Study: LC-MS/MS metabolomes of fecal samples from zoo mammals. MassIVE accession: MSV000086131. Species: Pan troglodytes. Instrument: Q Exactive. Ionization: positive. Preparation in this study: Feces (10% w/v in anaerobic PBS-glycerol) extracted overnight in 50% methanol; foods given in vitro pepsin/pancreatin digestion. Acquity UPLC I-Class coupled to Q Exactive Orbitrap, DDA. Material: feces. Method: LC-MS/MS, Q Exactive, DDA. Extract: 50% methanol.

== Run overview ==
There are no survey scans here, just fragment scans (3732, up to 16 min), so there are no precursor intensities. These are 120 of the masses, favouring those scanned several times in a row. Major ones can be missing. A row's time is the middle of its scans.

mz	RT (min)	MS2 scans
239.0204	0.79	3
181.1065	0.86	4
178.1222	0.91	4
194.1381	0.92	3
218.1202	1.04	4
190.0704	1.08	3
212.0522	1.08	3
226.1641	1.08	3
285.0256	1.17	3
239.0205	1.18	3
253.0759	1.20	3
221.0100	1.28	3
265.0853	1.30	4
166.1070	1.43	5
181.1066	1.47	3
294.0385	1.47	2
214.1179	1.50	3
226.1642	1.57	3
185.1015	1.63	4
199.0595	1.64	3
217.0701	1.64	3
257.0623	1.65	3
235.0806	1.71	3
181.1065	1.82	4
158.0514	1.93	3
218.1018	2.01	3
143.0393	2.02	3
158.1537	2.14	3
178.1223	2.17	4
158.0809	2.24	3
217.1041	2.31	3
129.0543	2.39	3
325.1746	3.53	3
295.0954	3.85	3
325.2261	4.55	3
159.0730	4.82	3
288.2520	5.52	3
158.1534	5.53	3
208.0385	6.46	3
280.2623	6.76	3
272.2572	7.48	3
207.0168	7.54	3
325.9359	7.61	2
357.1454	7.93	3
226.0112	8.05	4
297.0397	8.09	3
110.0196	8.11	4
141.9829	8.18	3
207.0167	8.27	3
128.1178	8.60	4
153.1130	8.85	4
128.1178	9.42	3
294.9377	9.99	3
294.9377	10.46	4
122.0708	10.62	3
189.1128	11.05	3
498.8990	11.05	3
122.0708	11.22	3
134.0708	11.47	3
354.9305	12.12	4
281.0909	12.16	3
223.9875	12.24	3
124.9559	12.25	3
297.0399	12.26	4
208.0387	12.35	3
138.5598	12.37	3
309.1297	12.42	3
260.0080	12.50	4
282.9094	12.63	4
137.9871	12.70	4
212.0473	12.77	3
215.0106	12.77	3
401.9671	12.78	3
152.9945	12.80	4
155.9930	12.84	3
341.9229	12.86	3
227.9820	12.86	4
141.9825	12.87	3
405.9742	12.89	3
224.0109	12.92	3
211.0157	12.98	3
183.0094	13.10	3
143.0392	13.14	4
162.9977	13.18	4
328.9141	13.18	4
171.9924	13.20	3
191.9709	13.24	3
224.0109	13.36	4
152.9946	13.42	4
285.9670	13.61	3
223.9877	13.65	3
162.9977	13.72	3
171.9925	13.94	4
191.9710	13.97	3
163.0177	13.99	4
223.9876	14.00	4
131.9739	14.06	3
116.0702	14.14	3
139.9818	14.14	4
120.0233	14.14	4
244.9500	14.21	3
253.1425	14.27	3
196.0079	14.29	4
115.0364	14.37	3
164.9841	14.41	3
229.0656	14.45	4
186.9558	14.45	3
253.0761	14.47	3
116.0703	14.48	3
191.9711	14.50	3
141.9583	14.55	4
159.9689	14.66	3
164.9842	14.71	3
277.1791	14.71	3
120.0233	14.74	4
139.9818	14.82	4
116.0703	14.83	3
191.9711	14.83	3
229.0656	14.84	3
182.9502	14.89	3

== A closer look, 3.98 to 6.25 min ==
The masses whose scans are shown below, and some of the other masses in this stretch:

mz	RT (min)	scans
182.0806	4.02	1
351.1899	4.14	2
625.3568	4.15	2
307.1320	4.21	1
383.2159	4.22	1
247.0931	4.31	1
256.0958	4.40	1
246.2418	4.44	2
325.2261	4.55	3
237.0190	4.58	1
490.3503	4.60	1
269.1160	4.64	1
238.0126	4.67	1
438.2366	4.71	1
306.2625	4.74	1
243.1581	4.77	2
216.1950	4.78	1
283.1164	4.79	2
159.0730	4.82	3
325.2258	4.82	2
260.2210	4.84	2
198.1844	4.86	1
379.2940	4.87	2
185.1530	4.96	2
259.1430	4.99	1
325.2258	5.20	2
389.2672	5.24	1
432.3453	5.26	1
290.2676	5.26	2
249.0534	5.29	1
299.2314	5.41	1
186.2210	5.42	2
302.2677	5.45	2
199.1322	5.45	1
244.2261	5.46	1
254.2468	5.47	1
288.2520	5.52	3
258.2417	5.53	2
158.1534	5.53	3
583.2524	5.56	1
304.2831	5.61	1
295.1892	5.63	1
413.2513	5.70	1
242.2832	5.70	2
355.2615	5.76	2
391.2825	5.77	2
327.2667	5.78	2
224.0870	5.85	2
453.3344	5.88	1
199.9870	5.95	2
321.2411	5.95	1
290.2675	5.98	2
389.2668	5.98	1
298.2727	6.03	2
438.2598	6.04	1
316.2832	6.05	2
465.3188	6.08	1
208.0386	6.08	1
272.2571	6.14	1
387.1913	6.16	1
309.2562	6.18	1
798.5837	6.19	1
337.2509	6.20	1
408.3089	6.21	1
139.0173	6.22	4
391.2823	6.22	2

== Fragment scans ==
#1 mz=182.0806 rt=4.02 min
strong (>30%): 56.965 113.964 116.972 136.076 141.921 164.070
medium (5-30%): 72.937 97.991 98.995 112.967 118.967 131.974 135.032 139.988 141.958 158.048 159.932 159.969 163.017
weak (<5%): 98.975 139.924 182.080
Tentative composition C9H12NO3+. Some main peaks are unassigned, so the spectrum may be mixed.

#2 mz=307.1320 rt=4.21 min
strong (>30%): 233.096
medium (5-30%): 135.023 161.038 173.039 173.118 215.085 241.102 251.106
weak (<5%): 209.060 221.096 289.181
Ranked ion formulas (unconfirmed): C20H19O3+, score 0.75. Assuming C20H19O3+: assigned ions: 251.106 C17H15O2+, 241.102 C19H13+, 233.096 C17H13O+, 221.096 C16H13O+, 215.085 C17H11+, 209.060 C14H9O2+. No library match.

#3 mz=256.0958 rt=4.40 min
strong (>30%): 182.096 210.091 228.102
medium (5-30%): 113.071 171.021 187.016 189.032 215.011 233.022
Tentative composition C15H14NO3+. This ion alone may not settle the call. (p = 0.60).
Peak formulas, by exact mass:
  182.096 = C13H12N+ (C2H2O3 lost)
  210.091 = C14H12NO+ (CH2O2 lost)
  228.102 = C14H14NO2+ (CO lost)

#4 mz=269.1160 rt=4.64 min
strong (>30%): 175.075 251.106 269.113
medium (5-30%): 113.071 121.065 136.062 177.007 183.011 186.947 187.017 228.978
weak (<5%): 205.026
Mass differences fit H2O to 251.106. Ranked ion formulas (unconfirmed): C17H17O3+, score 0.94. Assuming C17H17O3+: peaks explained: 251.106 C17H15O2+, 175.075 C11H11O2+, 121.065 C8H9O+. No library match.

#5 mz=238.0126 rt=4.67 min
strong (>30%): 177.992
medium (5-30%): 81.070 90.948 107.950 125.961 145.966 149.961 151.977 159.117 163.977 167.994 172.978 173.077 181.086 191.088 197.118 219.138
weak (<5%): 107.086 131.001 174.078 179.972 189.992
Mass differences fit C2H4O2 to 177.992. Formula: undetermined. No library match.

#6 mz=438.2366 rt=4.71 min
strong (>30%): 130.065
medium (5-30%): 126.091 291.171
Ion C25H32N3O4+, likely [M+H]+ of C25H31N3O4; structure open. (p = 0.73).
Peak formulas, by exact mass:
  126.091 = C7H12NO+
  130.065 = C9H8N+
  291.171 = C16H23N2O3+ (C9H9NO lost)

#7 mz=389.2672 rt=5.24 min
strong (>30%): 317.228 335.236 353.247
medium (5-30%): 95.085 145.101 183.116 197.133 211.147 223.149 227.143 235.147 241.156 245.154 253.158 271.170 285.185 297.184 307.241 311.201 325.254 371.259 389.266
Likely 7-Ketodeoxycholic acid, CC(CCC(=O)O)C1CCC2C3C(=O)CC4CC(O)CCC4(C)C3CC(O)C12C (C24H38O5, [M+H-H2O]+). (p = 0.73). Class: Steroids and steroid derivatives.
Peak formulas, by exact mass:
  95.085 = C7H11+
  145.101 = C11H13+
  183.116 = C14H15+
  197.133 = C15H17+ (C9H20O4 lost)
  211.147 = C16H19+ (C8H18O4 lost)
  227.143 = C16H19O+ (C8H18O3 lost)
  245.154 = C16H21O2+ (C8H16O2 lost)
  271.170 = C18H23O2+ (C6H14O2 lost)
  285.185 = C19H25O2+ (C5H12O2 lost)
  307.241 = C23H31+
  311.201 = C21H27O2+
  335.236 = C24H31O+ (3 H2O lost)
  353.247 = C24H33O2+ (2 H2O lost)
  371.259 = C24H35O3+ (H2O lost)
  389.266 = C24H37O4+ (precursor)
Chance of each structure:
  73% 7-Ketodeoxycholic acid, CC(CCC(=O)O)C1CCC2C3C(=O)CC4CC(O)CCC4(C)C3CC(O)C12C as [M+H-H2O]+
  4% 9(11),(5beta)-Cholenic acid-3alpha-ol-12-one, CC(CCC(=O)O)C1CCC2C3CCC4CC(O)CCC4(C)C3=CC(=O)C12C as [M+H]+
  23% other

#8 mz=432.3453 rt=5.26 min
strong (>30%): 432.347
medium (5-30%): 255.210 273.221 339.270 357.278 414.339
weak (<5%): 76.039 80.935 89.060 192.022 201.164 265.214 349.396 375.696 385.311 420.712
Ion C27H46NO3+, likely [M+H]+ of C27H45NO3; structure open. (p = 0.84).
Peak formulas, by exact mass:
  76.039 = C2H6NO2+
  201.164 = C15H21+
  255.210 = C19H27+ (C8H19NO3 lost)
  273.221 = C19H29O+ (C8H17NO2 lost)
  357.278 = C24H37O2+ (C3H9NO lost)
  385.311 = C26H41O2+ (CH5NO lost)
  432.347 = C27H46NO3+ (precursor)

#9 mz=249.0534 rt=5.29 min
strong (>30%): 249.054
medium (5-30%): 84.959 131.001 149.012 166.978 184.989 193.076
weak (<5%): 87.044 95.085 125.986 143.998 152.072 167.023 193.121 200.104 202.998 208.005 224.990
Small ions: 95.085 C7H11+, 87.044 C4H7O2+. Formula: undetermined. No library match.

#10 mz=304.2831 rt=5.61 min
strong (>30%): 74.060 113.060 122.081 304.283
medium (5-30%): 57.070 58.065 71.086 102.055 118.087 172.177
Ion C17H38NO3+, likely [M+H]+ of C17H37NO3; structure open. (p = 0.75). Class: Organonitrogen compounds.
Peak formulas, by exact mass:
  57.070 = C4H9+
  58.065 = C3H8N+
  71.086 = C5H11+
  74.060 = C3H8NO+
  102.055 = C4H8NO2+
  113.060 = C6H9O2+
  118.087 = C5H12NO2+ (C12H26O lost)
  122.081 = C4H12NO3+ (C13H26 lost)
  304.283 = C17H38NO3+ (precursor)
Chance of each structure for C17H37NO3 [M+H]+:
  49% N,N-bis(2-hydroxyethyl)tridecan-1-amine oxide, CCCCCCCCCCCCC[N+]([O-])(CCO)CCO
  51% other

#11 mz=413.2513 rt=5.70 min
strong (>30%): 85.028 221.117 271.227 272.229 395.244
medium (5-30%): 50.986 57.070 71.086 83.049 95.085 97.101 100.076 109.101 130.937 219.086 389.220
Tentative composition C22H37O7+. This scan alone may not settle the call. (p = 0.80).
Peak formulas, by exact mass:
  57.070 = C4H9+
  71.086 = C5H11+
  83.049 = C5H7O+
  85.028 = C4H5O2+
  95.085 = C7H11+
  97.101 = C7H13+
  109.101 = C8H13+
  219.086 = C9H15O6+ (C13H22O lost)
  221.117 = C13H17O3+ (C9H20O4 lost)
  271.227 = C16H31O3+ (C6H6O4 lost)
  395.244 = C22H35O6+ (H2O lost)

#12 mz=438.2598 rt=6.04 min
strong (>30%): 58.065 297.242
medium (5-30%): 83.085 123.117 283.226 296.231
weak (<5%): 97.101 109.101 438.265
Lipid: LPE 15:1 (C20H40NO7P, [M+H]+).
Peak formulas, by exact mass:
  58.065 = C3H8N+
  83.085 = C6H11+
  97.101 = C7H13+
  109.101 = C8H13+
  123.117 = C9H15+
  283.226 = C17H31O3+ (C3H10NO4P lost)
  297.242 = C18H33O3+ (C2H8NO4P lost)
  438.265 = C20H41NO7P+ (precursor)

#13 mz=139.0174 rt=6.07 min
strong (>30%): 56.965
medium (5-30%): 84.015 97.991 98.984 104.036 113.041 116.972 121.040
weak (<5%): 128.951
Likely calcium adduct ion: CaC4H7N2O+. (p = 0.92)

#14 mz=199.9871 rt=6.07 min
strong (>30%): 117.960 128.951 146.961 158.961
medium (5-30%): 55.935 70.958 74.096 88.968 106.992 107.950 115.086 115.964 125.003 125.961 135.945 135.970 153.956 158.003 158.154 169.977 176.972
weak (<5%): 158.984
Reads as inorganic or metal-containing ion. (p = 0.80)

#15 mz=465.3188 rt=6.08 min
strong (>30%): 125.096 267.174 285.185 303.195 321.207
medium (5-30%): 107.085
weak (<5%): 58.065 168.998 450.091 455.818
Ion C27H45O6+, likely [M+H]+ of C27H44O6; structure open. Some main peaks are unassigned, so the spectrum may be mixed.

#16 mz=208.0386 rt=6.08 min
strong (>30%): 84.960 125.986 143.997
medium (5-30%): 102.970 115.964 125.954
Likely calcium adduct ion: CaC7H10N3O2+. (p = 0.80)

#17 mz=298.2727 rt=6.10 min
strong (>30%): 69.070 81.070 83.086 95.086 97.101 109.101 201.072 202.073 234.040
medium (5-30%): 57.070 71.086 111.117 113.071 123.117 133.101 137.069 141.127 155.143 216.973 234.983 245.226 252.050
Ion C18H36NO2+, likely [M+NH4]+ of C18H32O2; structure open. (p = 0.75).
Peak formulas, by exact mass:
  57.070 = C4H9+
  69.070 = C5H9+
  71.086 = C5H11+
  81.070 = C6H9+
  83.086 = C6H11+
  95.086 = C7H11+
  97.101 = C7H13+
  109.101 = C8H13+ (C10H23NO2 lost)
  111.117 = C8H15+ (C10H21NO2 lost)
  123.117 = C9H15+ (C9H21NO2 lost)
  133.101 = C10H13+
  141.127 = C9H17O+ (C9H19NO lost)
  155.143 = C10H19O+ (C8H17NO lost)
  245.226 = C18H29+ (2 H2O + NH3 lost)

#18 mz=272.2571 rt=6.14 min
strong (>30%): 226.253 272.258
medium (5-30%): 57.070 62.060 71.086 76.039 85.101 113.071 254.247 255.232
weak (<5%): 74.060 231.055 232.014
[M+H]+ of C16H33NO2; a weak lead is 2-(tetradecylamino)acetic acid, CCCCCCCCCCCCCCNCC(=O)O or something close to it. (p = 0.50). Class: Carboxylic acids and derivatives.
Peak formulas, by exact mass:
  57.070 = C4H9+
  62.060 = C2H8NO+
  71.086 = C5H11+
  74.060 = C3H8NO+ (C13H26O lost)
  76.039 = C2H6NO2+ (C14H28 lost)
  85.101 = C6H13+ (C10H21NO2 lost)
  226.253 = C15H32N+ (CH2O2 lost)
  254.247 = C16H32NO+ (H2O lost)
  255.232 = C16H31O2+ (NH3 lost)
  272.258 = C16H34NO2+ (precursor)

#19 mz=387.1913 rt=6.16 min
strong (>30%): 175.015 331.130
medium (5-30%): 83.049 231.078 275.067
Tentative composition C21H27N2O5+. (p = 0.75).
Peak formulas, by exact mass:
  83.049 = C5H7O+
  275.067 = C13H11N2O5+ (C8H16 lost)
  331.130 = C17H19N2O5+ (C4H8 lost)

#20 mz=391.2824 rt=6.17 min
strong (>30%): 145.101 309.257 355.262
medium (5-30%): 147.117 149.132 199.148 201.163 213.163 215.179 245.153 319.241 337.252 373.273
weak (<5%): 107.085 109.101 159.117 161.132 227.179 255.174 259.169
Putatively 12-Ketolithocholic acid (C24H38O4, [M+H]+): CC(CCC(=O)O)C1CCC2C3CCC4CC(O)CCC4(C)C3CC(=O)C12C. (Lipids and lipid-like molecules / Steroids and steroid derivatives).
Peak formulas, by exact mass:
  107.085 = C8H11+
  109.101 = C8H13+
  145.101 = C11H13+
  147.117 = C11H15+
  149.132 = C11H17+
  159.117 = C12H15+
  161.132 = C12H17+
  199.148 = C15H19+ (C9H20O4 lost)
  201.163 = C15H21+ (C9H18O4 lost)
  213.163 = C16H21+ (C8H18O4 lost)
  215.179 = C16H23+ (C8H16O4 lost)
  227.179 = C17H23+ (C7H16O4 lost)
  245.153 = C16H21O2+ (C8H18O2 lost)
  259.169 = C17H23O2+ (C7H16O2 lost)
  309.257 = C23H33+
  319.241 = C24H31+
  337.252 = C24H33O+ (3 H2O lost)
  355.262 = C24H35O2+ (2 H2O lost)
  373.273 = C24H37O3+ (H2O lost)

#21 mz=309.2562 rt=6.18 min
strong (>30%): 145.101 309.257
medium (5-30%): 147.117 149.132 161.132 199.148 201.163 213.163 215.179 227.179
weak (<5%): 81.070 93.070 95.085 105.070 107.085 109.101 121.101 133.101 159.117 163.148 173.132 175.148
The ion is C23H33+. May be an in-source fragment. (p = 0.98).
Peak formulas, by exact mass:
  81.070 = C6H9+
  93.070 = C7H9+
  95.085 = C7H11+
  105.070 = C8H9+
  107.085 = C8H11+
  109.101 = C8H13+
  121.101 = C9H13+ (C14H20 lost)
  133.101 = C10H13+ (C13H20 lost)
  145.101 = C11H13+ (C12H20 lost)
  147.117 = C11H15+ (C12H18 lost)
  149.132 = C11H17+ (C12H16 lost)
  159.117 = C12H15+ (C11H18 lost)
  161.132 = C12H17+ (C11H16 lost)
  163.148 = C12H19+ (C11H14 lost)
  173.132 = C13H17+ (C10H16 lost)
  175.148 = C13H19+ (C10H14 lost)
  199.148 = C15H19+ (C8H14 lost)
  201.163 = C15H21+ (C8H12 lost)
  213.163 = C16H21+ (C7H12 lost)
  215.179 = C16H23+ (C7H10 lost)
  227.179 = C17H23+ (C6H10 lost)
  309.257 = C23H33+ (precursor)

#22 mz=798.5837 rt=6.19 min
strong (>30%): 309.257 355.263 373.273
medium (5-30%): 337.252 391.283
Comes out with scan 20, and the two masses fit one molecule, C24H38O4, as [M+H]+ there and [2M+NH4]+ here. Likely 12-Ketolithocholic acid, CC(CCC(=O)O)C1CCC2C3CCC4CC(O)CCC4(C)C3CC(=O)C12C or a close isomer (C24H38O4, [2M+NH4]+). (p = 0.77). Class: Steroids and steroid derivatives. This ion alone may not settle the call.
Peak formulas, by exact mass:
  309.257 = C23H33+
  337.252 = C24H33O+
  355.263 = C24H35O2+
  373.273 = C24H37O3+
  391.283 = C24H39O4+

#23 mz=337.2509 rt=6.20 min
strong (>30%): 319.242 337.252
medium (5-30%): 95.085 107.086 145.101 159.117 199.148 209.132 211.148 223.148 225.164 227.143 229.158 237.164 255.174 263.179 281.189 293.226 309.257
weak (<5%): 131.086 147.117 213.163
Tentative composition C24H33O+. This scan alone may not settle the call. (p = 0.85).
Peak formulas, by exact mass:
  95.085 = C7H11+
  107.086 = C8H11+
  131.086 = C10H11+
  145.101 = C11H13+ (C13H20O lost)
  147.117 = C11H15+ (C13H18O lost)
  159.117 = C12H15+ (C12H18O lost)
  199.148 = C15H19+ (C9H14O lost)
  209.132 = C16H17+ (C8H16O lost)
  211.148 = C16H19+ (C8H14O lost)
  213.163 = C16H21+ (C8H12O lost)
  223.148 = C17H19+ (C7H14O lost)
  225.164 = C17H21+ (C7H12O lost)
  227.143 = C16H19O+ (C8H14 lost)
  229.158 = C16H21O+ (C8H12 lost)
  237.164 = C18H21+ (C6H12O lost)
  255.174 = C18H23O+ (C6H10 lost)
  263.179 = C20H23+ (C4H10O lost)
  281.189 = C20H25O+ (C4H8 lost)
  293.226 = C22H29+ (C2H4O lost)
  309.257 = C23H33+ (CO lost)
  319.242 = C24H31+ (H2O lost)
  337.252 = C24H33O+ (precursor)

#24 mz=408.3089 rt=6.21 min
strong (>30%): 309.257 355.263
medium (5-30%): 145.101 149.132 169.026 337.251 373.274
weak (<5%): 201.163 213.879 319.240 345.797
Appears at about the same time as scan 20, and the two masses fit one molecule, C24H38O4, as [M+H]+ there and [M+NH4]+ here. Tentatively 12-Ketolithocholic acid, CC(CCC(=O)O)C1CCC2C3CCC4CC(O)CCC4(C)C3CC(=O)C12C (C24H38O4, [M+NH4]+). (p = 0.54). Class: Steroids and steroid derivatives.
Peak formulas, by exact mass:
  145.101 = C11H13+
  149.132 = C11H17+
  309.257 = C23H33+
  355.263 = C24H35O2+ (2 H2O + NH3 lost)
  373.274 = C24H37O3+ (H2O + NH3 lost)
Chance of each structure for C24H38O4 [M+NH4]+:
  54% 12-Ketolithocholic acid, CC(CCC(=O)O)C1CCC2C3CCC4CC(O)CCC4(C)C3CC(=O)C12C
  7% 7beta-Hydroxy-12-oxo-5beta-cholan-24-oic Acid, CC(CCC(=O)O)C1CCC2C3C(O)CC4CCCCC4(C)C3CC(=O)C12C
  6% 3a,7k-chenodeoxy-cholic-acid, CC(CCC(=O)O)C1CCC2C3C(=O)CC4CC(O)CCC4(C)C3CCC12C
  33% other

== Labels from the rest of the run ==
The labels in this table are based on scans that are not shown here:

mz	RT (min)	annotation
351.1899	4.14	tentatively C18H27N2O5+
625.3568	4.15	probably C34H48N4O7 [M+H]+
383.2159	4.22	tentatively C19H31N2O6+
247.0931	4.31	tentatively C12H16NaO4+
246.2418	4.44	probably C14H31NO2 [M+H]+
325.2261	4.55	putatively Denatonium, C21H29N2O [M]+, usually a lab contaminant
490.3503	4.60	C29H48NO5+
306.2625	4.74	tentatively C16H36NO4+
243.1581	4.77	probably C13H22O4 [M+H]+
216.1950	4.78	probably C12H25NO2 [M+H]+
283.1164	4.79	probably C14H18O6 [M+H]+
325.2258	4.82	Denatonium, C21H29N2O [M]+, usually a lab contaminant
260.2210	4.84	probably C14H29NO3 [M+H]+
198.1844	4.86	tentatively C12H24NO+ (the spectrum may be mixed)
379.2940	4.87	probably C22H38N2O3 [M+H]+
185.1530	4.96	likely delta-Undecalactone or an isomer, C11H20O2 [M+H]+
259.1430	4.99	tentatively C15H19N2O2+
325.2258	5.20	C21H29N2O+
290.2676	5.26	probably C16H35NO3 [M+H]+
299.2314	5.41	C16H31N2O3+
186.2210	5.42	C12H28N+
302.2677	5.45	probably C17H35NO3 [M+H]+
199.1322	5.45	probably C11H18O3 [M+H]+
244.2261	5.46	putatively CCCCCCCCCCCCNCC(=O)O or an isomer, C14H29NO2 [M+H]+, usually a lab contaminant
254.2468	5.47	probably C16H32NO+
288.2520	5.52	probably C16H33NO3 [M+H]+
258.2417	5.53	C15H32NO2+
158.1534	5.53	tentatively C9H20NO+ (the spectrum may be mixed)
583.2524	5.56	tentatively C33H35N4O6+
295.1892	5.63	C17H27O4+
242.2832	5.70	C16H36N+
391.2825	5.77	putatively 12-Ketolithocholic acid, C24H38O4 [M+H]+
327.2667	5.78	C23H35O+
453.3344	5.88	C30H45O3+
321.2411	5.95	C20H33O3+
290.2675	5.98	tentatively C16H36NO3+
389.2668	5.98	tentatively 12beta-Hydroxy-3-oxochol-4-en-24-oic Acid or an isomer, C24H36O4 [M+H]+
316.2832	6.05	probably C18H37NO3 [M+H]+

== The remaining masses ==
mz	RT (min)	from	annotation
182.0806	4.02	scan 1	tentatively C9H12NO3+ (the spectrum may be mixed)
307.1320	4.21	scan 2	unknown
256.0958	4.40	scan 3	tentatively C15H14NO3+
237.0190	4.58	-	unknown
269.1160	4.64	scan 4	unknown
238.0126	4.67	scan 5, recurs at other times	unknown (perhaps background, or a peak's tail)
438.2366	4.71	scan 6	probably C25H31N3O4 [M+H]+
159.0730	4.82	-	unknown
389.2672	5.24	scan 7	likely 7-Ketodeoxycholic acid, C24H38O5 [M+H-H2O]+
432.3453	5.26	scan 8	probably C27H45NO3 [M+H]+
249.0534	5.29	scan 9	unknown
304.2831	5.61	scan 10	probably C17H37NO3 [M+H]+
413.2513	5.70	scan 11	tentatively C22H37O7+
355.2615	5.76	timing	probably [M+H-2H2O]+ of the molecule that gives 391.2825 (putatively 12-Ketolithocholic acid)
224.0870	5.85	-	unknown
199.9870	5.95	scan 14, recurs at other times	probably an inorganic or metal-containing ion (perhaps background, or a peak's tail)
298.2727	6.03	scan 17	probably C18H32O2 [M+NH4]+
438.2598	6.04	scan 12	LPE 15:1, C20H40NO7P [M+H]+
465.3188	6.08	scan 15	probably C27H44O6 [M+H]+ (the spectrum may be mixed)
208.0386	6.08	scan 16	probably a calcium adduct ion
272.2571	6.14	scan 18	tentatively 2-(tetradecylamino)acetic acid or an isomer, C16H33NO2 [M+H]+
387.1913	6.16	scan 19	tentatively C21H27N2O5+
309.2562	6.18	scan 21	probably C23H33+
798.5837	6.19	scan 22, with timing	probably [2M+NH4]+ of the molecule that gives 391.2823 (putatively 12-Ketolithocholic acid)
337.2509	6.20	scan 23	tentatively C24H33O+
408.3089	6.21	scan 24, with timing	probably [M+NH4]+ of the molecule that gives 391.2823 (putatively 12-Ketolithocholic acid)
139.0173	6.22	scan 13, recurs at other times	probably a calcium adduct ion (perhaps background, or a peak's tail)
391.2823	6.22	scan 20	putatively 12-Ketolithocholic acid, C24H38O4 [M+H]+

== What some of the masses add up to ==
- At 5.77 min, 2 masses probably come from one molecule, putatively 12-Ketolithocholic acid (C24H38O4): 391.2825 [M+H]+ and 355.2615 [M+H-2H2O]+.
- At 6.22 min, 3 masses probably come from one molecule, putatively 12-Ketolithocholic acid (C24H38O4): 391.2823 [M+H]+, 408.3089 [M+NH4]+ and 798.5837 [2M+NH4]+.